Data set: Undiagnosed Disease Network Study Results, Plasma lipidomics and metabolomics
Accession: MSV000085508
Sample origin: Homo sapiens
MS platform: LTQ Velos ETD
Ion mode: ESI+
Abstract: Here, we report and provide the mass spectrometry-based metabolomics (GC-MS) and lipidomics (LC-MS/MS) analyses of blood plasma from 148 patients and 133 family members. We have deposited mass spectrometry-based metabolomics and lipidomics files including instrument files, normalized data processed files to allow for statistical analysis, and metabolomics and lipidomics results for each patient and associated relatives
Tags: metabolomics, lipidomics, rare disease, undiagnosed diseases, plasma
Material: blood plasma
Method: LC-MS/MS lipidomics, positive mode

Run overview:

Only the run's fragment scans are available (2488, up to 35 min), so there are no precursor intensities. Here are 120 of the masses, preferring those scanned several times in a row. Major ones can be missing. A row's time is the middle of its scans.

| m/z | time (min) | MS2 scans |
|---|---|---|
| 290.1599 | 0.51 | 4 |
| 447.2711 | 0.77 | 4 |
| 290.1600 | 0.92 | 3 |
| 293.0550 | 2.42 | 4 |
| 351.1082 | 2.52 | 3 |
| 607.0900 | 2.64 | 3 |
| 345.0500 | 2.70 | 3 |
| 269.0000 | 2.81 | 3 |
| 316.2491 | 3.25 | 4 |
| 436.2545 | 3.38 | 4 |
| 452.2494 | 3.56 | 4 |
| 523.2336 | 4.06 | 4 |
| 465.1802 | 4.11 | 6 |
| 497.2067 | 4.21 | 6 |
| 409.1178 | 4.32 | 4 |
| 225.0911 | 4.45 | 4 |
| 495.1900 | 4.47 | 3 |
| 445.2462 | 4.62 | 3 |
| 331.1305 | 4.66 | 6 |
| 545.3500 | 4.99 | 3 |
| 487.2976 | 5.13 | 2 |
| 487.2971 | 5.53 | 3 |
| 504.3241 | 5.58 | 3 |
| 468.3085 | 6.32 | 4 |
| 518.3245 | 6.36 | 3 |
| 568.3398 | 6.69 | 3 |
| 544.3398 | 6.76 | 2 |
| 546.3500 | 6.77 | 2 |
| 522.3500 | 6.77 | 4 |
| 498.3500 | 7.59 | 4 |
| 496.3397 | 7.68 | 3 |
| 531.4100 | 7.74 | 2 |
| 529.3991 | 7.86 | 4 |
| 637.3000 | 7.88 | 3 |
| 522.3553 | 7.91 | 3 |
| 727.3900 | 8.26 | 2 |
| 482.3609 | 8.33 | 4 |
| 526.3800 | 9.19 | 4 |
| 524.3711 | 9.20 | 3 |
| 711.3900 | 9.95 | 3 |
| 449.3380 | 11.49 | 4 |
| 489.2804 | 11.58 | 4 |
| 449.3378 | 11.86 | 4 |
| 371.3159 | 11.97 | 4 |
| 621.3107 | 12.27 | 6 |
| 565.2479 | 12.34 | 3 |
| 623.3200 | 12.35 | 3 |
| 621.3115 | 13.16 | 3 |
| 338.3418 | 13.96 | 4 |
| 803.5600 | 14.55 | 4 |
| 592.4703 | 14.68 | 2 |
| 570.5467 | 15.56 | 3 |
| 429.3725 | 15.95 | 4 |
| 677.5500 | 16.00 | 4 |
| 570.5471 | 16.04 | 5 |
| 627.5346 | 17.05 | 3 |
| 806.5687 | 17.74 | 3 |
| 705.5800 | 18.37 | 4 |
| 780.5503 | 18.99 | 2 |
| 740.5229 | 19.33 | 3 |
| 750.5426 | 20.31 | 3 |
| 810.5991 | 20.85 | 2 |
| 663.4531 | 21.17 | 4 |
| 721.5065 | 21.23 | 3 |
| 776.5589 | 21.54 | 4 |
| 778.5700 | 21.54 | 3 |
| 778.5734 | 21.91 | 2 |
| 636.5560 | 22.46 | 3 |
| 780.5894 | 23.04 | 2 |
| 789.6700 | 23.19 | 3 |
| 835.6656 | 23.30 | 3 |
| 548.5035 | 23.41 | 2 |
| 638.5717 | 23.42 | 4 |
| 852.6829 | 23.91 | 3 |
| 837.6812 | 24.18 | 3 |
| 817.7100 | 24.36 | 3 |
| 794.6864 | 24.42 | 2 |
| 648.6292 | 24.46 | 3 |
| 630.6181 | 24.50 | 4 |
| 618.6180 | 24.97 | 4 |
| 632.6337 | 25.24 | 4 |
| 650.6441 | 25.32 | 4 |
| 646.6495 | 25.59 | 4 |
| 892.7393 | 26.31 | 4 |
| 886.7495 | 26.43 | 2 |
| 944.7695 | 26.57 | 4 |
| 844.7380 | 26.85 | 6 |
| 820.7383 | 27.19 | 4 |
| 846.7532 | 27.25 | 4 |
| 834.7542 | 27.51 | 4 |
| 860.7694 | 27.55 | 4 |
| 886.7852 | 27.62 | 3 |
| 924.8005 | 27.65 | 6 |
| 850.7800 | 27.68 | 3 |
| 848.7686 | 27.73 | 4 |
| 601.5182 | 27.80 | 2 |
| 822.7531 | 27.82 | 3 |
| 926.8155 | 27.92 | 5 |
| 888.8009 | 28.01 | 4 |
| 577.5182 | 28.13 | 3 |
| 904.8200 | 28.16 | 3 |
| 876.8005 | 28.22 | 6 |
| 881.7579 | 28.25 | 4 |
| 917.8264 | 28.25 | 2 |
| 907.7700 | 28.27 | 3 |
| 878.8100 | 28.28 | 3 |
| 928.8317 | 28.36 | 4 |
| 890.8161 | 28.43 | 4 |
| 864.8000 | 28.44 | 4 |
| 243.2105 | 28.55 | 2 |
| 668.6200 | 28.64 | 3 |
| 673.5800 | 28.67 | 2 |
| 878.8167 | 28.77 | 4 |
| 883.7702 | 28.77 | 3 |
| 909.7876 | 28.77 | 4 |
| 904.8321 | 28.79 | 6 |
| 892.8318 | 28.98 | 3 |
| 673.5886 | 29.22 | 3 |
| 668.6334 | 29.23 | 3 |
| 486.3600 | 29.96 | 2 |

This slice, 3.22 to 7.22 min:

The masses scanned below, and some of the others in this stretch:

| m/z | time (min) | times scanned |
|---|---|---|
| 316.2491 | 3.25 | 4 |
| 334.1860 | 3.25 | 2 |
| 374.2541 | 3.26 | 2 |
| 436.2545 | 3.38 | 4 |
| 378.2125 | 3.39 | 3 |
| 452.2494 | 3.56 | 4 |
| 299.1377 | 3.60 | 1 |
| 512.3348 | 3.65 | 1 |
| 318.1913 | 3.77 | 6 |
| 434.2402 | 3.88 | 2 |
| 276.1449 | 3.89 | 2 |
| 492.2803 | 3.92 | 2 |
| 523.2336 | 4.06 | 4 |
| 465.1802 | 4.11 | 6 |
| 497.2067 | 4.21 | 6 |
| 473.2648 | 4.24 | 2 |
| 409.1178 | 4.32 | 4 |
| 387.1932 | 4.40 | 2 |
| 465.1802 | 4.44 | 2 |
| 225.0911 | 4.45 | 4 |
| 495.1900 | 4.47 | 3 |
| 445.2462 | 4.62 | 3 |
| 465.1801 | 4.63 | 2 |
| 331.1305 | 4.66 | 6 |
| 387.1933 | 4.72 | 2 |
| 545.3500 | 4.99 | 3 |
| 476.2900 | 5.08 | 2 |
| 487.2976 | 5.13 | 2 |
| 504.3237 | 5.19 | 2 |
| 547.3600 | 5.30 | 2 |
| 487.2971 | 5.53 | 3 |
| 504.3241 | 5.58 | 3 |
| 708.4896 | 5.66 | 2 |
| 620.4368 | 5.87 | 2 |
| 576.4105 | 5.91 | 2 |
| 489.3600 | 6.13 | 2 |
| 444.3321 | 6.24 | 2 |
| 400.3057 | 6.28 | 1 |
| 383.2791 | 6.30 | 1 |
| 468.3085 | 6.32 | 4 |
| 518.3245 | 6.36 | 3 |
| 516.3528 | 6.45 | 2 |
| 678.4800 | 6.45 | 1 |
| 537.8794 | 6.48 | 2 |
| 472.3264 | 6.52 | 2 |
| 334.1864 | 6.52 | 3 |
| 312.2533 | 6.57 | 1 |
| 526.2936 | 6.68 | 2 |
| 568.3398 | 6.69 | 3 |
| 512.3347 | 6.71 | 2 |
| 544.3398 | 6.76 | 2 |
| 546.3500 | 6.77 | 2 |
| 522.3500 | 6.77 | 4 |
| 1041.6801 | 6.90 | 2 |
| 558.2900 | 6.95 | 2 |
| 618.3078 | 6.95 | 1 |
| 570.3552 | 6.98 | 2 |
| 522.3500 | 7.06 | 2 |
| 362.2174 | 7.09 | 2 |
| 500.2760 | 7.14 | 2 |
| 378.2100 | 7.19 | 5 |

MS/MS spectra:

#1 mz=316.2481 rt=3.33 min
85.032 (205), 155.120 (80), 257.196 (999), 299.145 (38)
Best ion formula, uncertain: C17H34NO4+.

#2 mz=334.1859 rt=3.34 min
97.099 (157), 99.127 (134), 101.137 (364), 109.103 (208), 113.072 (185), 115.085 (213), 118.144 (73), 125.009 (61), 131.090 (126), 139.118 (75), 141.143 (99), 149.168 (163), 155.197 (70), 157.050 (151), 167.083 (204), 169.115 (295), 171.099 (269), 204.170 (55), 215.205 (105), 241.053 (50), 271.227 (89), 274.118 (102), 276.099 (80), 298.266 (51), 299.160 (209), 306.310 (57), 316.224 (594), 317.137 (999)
Composition C15H28NO7+; not identified further. This scan alone may not settle the call. Much of the strong signal is not assigned to this ion.

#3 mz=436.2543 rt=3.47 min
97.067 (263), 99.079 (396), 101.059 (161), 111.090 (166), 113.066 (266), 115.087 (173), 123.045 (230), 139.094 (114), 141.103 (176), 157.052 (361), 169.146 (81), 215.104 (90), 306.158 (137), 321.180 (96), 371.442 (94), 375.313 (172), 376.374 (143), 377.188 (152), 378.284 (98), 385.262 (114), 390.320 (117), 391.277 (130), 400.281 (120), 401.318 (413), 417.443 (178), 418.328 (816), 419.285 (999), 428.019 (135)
Best ion formula, uncertain: C20H38NO9+. This scan alone may not settle the call.

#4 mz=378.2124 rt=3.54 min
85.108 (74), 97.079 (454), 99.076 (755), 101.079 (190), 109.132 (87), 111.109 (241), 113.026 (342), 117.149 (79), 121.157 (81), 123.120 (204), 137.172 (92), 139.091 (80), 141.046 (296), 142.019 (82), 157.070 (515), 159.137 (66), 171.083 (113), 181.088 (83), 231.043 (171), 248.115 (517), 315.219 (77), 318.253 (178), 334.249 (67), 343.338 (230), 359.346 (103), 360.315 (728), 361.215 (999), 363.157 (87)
Best ion formula, uncertain: C17H32NO8+. This scan alone may not settle the call. Much of the strong signal is not assigned to this ion.

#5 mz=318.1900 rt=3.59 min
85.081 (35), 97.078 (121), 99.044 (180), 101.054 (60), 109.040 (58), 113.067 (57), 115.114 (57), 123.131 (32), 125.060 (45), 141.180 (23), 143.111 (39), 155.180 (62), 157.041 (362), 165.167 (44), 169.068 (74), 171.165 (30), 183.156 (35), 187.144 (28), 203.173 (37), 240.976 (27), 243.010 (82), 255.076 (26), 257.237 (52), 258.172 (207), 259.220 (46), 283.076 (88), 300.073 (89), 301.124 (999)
Composition C15H28NO6+; not identified further. This scan alone may not settle the call.

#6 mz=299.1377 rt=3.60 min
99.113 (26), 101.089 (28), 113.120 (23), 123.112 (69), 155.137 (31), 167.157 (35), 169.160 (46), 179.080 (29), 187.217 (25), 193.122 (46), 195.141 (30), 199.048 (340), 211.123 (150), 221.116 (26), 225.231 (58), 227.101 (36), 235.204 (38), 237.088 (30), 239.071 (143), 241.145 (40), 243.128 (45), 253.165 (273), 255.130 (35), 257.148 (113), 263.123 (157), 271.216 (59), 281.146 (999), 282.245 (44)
Best ion formula, uncertain: C17H19N2O3+. This scan alone may not settle the call.

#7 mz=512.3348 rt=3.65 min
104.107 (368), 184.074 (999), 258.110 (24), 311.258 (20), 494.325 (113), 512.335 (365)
A weak lead: LPC 16:0;O, C24H50NO8P, [M+H]+.
Fragment ions:
- 104.107 C5H14NO+
- 184.074 C5H15NO4P+
- 494.325 C24H49NO7P+ (loss of H2O)
- 512.335 C24H51NO8P+ precursor

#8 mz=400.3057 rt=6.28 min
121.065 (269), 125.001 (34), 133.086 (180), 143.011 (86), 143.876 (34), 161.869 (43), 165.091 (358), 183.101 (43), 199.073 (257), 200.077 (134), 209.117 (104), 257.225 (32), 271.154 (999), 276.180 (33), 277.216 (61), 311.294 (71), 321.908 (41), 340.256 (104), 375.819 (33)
[M+NH4]+ of C22H38O5; best candidate, uncertain: Triton X-45(n=4), CC(C)(C)CC(C)(C)c1ccc(OCCOCCOCCOCCO)cc1.
Ranked candidates for C22H38O5 [M+NH4]+:
- 0.69 Triton X-45(n=4), CC(C)(C)CC(C)(C)c1ccc(OCCOCCOCCOCCO)cc1
- 0.31 other
Fragment ions:
- 121.065 C8H9O+
- 165.091 C10H13O2+
- 183.101 C10H15O3+
- 209.117 C12H17O3+
- 271.154 C14H23O5+
- 311.294 C20H39O2+ (loss of C2H3NO3)

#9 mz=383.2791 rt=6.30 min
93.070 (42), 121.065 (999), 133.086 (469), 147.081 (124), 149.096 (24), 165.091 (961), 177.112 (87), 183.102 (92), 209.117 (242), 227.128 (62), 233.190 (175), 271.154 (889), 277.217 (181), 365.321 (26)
Comes out with scan 8, and together they fit one molecule, C22H38O5, as [M+NH4]+ there and [M+H]+ here. [M+H]+ of C22H38O5, probably Triton X-45(n=4), CC(C)(C)CC(C)(C)c1ccc(OCCOCCOCCOCCO)cc1.
Ranked candidates for C22H38O5 [M+H]+:
- 0.75 Triton X-45(n=4), CC(C)(C)CC(C)(C)c1ccc(OCCOCCOCCOCCO)cc1
- 0.25 other
Fragment ions:
- 93.070 C7H9+
- 121.065 C8H9O+
- 147.081 C10H11O+
- 165.091 C10H13O2+
- 183.102 C10H15O3+
- 209.117 C12H17O3+
- 227.128 C12H19O4+
- 233.190 C16H25O+ from *CCOc1ccc(C(C)(C)CC(C)(C)C)cc1
- 271.154 C14H23O5+ from *c1ccc(OCCOCCOCCOCCO)cc1
- 277.217 C18H29O2+ from *CCOCCOc1ccc(C(C)(C)CC(C)(C)C)cc1

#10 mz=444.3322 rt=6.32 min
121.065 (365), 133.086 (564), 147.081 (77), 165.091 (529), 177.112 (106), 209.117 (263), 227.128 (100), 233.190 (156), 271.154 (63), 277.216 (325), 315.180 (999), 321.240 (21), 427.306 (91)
[M+NH4]+ of C24H42O6, probably CC(C)(C)CC(C)(C)c1ccc(OCCOCCOCCOCCOCCO)cc1.
Ranked candidates for C24H42O6 [M+NH4]+:
- 0.71 CC(C)(C)CC(C)(C)c1ccc(OCCOCCOCCOCCOCCO)cc1
- 0.04 CCCCCC(C)(C)c1ccc(OCCOCCOCCOCCOCCO)cc1
- 0.25 other
Fragment ions:
- 121.065 C8H9O+
- 147.081 C10H11O+
- 165.091 C10H13O2+
- 209.117 C12H17O3+
- 227.128 C12H19O4+
- 233.190 C16H25O+ from *CCOc1ccc(C(C)(C)CC(C)(C)C)cc1
- 271.154 C14H23O5+
- 315.180 C16H27O6+ from *c1ccc(OCCOCCOCCOCCOCCO)cc1
- 427.306 C24H43O6+ (loss of NH3)

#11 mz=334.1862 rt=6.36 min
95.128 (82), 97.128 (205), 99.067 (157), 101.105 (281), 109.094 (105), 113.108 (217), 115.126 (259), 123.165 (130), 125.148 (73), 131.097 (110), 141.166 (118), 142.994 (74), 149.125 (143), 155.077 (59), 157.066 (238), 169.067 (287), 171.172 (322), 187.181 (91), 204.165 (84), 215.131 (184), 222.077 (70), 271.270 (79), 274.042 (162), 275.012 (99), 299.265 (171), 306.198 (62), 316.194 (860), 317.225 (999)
Composition C15H28NO7+; not identified further. This scan alone may not settle the call. Much of the strong signal is not assigned to this ion.

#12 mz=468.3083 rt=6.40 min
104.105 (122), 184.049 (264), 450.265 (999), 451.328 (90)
Best ion formula, uncertain: C22H47NO7P+. Much of the strong signal is not assigned to this ion.

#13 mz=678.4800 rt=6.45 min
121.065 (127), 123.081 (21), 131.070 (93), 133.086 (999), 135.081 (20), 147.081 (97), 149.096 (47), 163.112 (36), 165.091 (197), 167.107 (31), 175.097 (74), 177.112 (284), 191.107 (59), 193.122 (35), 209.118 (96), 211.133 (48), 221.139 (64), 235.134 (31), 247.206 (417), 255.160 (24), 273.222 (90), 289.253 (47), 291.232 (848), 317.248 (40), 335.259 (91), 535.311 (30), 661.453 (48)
[M+NH4]+ of C35H64O11; a weak lead is CCCCCCCCCc1ccc(OCCOCCOCCOCCOCCOCCOCCOCCOCCOCCO)cc1 or something close to it. Class: Phenol ethers.
Ranked candidates for C35H64O11 [M+NH4]+:
- 0.34 CCCCCCCCCc1ccc(OCCOCCOCCOCCOCCOCCOCCOCCOCCOCCO)cc1
- 0.06 CC(C)CC(C)CC(C)c1ccc(OCCOCCOCCOCCOCCOCCOCCOCCOCCOCCO)cc1
- 0.06 CCC(C)CCC(CC)c1ccc(OCCOCCOCCOCCOCCOCCOCCOCCOCCOCCO)cc1
- 0.04 CCCCCCC(C)(C)c1ccc(OCCOCCOCCOCCOCCOCCOCCOCCOCCOCCO)cc1
- 0.03 CC(C)CCCCCCc1ccc(OCCOCCOCCOCCOCCOCCOCCOCCOCCOCCO)cc1
- 0.47 other
Fragment ions:
- 121.065 C8H9O+
- 131.070 C6H11O3+
- 133.086 C6H13O3+
- 147.081 C10H11O+
- 149.096 C10H13O+
- 165.091 C10H13O2+
- 175.097 C8H15O4+
- 177.112 C8H17O4+
- 191.107 C12H15O2+
- 209.118 C12H17O3+
- 211.133 C12H19O3+
- 221.139 C10H21O5+
- 247.206 C17H27O+
- 273.222 C19H29O+
- 289.253 C20H33O+
- 291.232 C19H31O2+
- 317.248 C21H33O2+
- 335.259 C21H35O3+
- 661.453 C35H65O11+ (loss of NH3)

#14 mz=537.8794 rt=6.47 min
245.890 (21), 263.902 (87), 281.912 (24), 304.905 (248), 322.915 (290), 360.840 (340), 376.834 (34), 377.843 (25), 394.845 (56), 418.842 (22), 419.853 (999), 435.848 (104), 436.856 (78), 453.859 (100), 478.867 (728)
Reads as inorganic or metal-containing ion.

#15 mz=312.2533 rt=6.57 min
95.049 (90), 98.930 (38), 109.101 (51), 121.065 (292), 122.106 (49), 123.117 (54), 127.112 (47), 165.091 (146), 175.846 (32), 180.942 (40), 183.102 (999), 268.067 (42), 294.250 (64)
[M+NH4]+ of C18H30O3, probably NP-40, CC(C)(C)CC(C)(C)c1ccc(OCCOCCO)cc1.
Ranked candidates for C18H30O3 [M+NH4]+:
- 0.74 NP-40, CC(C)(C)CC(C)(C)c1ccc(OCCOCCO)cc1
- 0.26 other
Fragment ions:
- 95.049 C6H7O+
- 109.101 C8H13+
- 121.065 C8H9O+
- 123.117 C9H15+
- 127.112 C8H15O+
- 165.091 C10H13O2+
- 183.102 C10H15O3+ from *c1ccc(OCCOCCO)cc1

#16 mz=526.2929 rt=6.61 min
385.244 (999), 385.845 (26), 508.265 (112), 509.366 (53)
Best ion formula, uncertain: C27H45NO7P+. This scan alone may not settle the call.

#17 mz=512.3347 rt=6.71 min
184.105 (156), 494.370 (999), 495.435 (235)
Best ion formula, uncertain: C24H51NO8P+. This scan alone may not settle the call. Much of the strong signal is not assigned to this ion.

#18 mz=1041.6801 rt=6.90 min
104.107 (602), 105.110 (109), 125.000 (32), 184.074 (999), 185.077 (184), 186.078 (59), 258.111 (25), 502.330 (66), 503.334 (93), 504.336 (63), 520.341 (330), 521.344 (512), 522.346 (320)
Best ion formula, uncertain: C52H101N2O14P2+. The selected precursor is its M+2 isotope peak.

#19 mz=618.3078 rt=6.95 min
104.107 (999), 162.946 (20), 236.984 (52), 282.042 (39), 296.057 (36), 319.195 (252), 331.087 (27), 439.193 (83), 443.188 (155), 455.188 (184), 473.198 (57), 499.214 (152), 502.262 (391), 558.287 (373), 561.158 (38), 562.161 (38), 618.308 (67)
Neutral losses: C2H4O2 to 558.287. By mass alone: 104.107 C5H14NO+. Commonly read as 104.107 (choline), though other structures fit. Formula: undetermined. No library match.

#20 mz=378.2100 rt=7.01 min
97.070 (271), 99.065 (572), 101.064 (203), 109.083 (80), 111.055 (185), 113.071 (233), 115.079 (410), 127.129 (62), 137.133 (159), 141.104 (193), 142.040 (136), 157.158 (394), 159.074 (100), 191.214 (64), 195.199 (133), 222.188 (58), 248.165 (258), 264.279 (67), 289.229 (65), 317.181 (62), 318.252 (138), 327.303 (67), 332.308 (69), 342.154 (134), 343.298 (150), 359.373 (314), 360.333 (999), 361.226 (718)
By mass alone: 137.133 C10H17+, 113.071 C5H9N2O+, 111.055 C5H7N2O+. Formula: undetermined. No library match.

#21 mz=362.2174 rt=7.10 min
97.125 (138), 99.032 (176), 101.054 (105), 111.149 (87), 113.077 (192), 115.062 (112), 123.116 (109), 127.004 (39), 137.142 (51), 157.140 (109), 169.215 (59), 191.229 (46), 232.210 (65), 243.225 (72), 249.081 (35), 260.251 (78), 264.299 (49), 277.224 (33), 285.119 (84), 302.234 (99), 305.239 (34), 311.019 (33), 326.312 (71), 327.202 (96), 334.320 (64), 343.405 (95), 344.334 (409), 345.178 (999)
Composition C17H32NO7+; not identified further. This scan alone may not settle the call.

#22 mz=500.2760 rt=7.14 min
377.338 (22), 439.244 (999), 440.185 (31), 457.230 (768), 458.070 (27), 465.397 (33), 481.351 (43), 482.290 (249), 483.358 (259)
Composition C23H44NNaO7P+; not identified further. This scan alone may not settle the call.

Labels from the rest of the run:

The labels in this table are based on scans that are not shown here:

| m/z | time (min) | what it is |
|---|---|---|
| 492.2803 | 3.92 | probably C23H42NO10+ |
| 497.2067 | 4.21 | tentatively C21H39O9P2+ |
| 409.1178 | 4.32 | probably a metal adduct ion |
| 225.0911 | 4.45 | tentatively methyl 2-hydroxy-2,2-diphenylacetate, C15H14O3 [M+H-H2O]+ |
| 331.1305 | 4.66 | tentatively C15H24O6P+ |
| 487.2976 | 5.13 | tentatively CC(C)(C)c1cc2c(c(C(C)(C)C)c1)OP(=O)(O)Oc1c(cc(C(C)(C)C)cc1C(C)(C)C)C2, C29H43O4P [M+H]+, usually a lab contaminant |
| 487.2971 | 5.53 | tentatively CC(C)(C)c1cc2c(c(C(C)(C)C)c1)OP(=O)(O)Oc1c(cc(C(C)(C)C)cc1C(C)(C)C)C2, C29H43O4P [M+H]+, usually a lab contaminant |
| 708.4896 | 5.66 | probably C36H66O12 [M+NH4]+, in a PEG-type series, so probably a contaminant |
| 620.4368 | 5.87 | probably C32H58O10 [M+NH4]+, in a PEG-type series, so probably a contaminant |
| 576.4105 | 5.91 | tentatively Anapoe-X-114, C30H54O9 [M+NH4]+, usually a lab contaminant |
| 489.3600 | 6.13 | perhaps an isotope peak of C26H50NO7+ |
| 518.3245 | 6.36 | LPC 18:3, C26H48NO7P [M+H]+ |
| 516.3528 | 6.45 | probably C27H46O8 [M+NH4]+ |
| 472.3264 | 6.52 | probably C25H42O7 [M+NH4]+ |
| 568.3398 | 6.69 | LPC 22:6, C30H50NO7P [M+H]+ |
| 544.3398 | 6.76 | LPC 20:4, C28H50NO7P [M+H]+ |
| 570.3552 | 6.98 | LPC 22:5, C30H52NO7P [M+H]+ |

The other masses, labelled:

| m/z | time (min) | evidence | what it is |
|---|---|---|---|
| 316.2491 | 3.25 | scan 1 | tentatively C17H34NO4+ |
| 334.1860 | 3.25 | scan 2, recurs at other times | probably C15H28NO7+ (the spectrum may be mixed) (perhaps background, or a peak's tail) |
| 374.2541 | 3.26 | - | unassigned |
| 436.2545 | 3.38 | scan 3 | tentatively C20H38NO9+ |
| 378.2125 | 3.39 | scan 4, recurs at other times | tentatively C17H32NO8+ (the spectrum may be mixed) (perhaps background, or a peak's tail) |
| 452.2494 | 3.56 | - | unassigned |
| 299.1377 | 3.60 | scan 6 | tentatively C17H19N2O3+ |
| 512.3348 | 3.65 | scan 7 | tentatively LPC 16:0;O, C24H50NO8P [M+H]+ |
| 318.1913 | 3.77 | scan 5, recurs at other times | probably C15H28NO6+ (perhaps background, or a peak's tail) |
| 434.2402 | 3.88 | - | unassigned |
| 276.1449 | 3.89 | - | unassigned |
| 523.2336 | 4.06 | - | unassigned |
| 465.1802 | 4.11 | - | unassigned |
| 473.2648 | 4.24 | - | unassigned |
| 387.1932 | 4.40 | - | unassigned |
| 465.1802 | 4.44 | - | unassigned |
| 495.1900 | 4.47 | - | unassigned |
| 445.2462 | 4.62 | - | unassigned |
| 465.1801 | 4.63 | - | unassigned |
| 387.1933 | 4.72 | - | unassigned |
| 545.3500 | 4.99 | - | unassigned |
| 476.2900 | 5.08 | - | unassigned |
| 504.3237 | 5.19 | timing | probably [M+NH4]+ of the molecule that gives 487.2976 (C29H43O4P), usually a lab contaminant |
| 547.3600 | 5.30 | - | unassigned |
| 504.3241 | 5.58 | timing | probably [M+NH4]+ of the molecule that gives 487.2971 (C29H43O4P), usually a lab contaminant |
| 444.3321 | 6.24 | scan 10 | likely CC(C)(C)CC(C)(C)c1ccc(OCCOCCOCCOCCOCCO)cc1, C24H42O6 [M+NH4]+, usually a lab contaminant |
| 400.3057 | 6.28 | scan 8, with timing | probably [M+NH4]+ of the molecule that gives 383.2791 (likely Triton X-45(n=4)), usually a lab contaminant |
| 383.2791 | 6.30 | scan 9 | likely Triton X-45(n=4), C22H38O5 [M+H]+, usually a lab contaminant |
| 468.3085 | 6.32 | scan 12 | tentatively C22H47NO7P+ (the spectrum may be mixed) |
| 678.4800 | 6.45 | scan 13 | tentatively CCCCCCCCCc1ccc(OCCOCCOCCOCCOCCOCCOCCOCCOCCOCCO)cc1 or an isomer, C35H64O11 [M+NH4]+, usually a lab contaminant |
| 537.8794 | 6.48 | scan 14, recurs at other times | probably an inorganic or metal-containing ion (perhaps background, or a peak's tail) |
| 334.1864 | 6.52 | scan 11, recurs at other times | probably C15H28NO7+ (the spectrum may be mixed) (perhaps background, or a peak's tail) |
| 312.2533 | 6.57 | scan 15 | likely NP-40, C18H30O3 [M+NH4]+, usually a lab contaminant |
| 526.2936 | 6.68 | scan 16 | tentatively C27H45NO7P+ |
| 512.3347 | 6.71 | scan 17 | tentatively C24H51NO8P+ (the spectrum may be mixed) |
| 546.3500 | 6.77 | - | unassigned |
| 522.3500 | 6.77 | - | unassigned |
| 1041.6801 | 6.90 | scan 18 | perhaps an isotope peak of C52H101N2O14P2+ |
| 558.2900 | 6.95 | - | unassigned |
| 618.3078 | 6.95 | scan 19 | unassigned |
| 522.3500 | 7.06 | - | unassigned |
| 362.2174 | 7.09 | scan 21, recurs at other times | probably C17H32NO7+ (perhaps background, or a peak's tail) |
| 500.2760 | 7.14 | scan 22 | probably C23H44NNaO7P+ |
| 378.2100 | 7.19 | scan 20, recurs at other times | unassigned (perhaps background, or a peak's tail) |

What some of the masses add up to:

- At 5.13 min, 2 masses probably come from one molecule, tentatively CC(C)(C)c1cc2c(c(C(C)(C)C)c1)OP(=O)(O)Oc1c(cc(C(C)(C)C)cc1C(C)(C)C)C2 (C29H43O4P), usually a lab contaminant: 487.2976 [M+H]+ and 504.3237 [M+NH4]+.
- At 5.53 min, 2 masses probably come from one molecule, tentatively CC(C)(C)c1cc2c(c(C(C)(C)C)c1)OP(=O)(O)Oc1c(cc(C(C)(C)C)cc1C(C)(C)C)C2 (C29H43O4P), usually a lab contaminant: 487.2971 [M+H]+ and 504.3241 [M+NH4]+.
- At 6.30 min, 2 masses probably come from one molecule, likely Triton X-45(n=4) (C22H38O5), usually a lab contaminant: 383.2791 [M+H]+ and 400.3057 [M+NH4]+.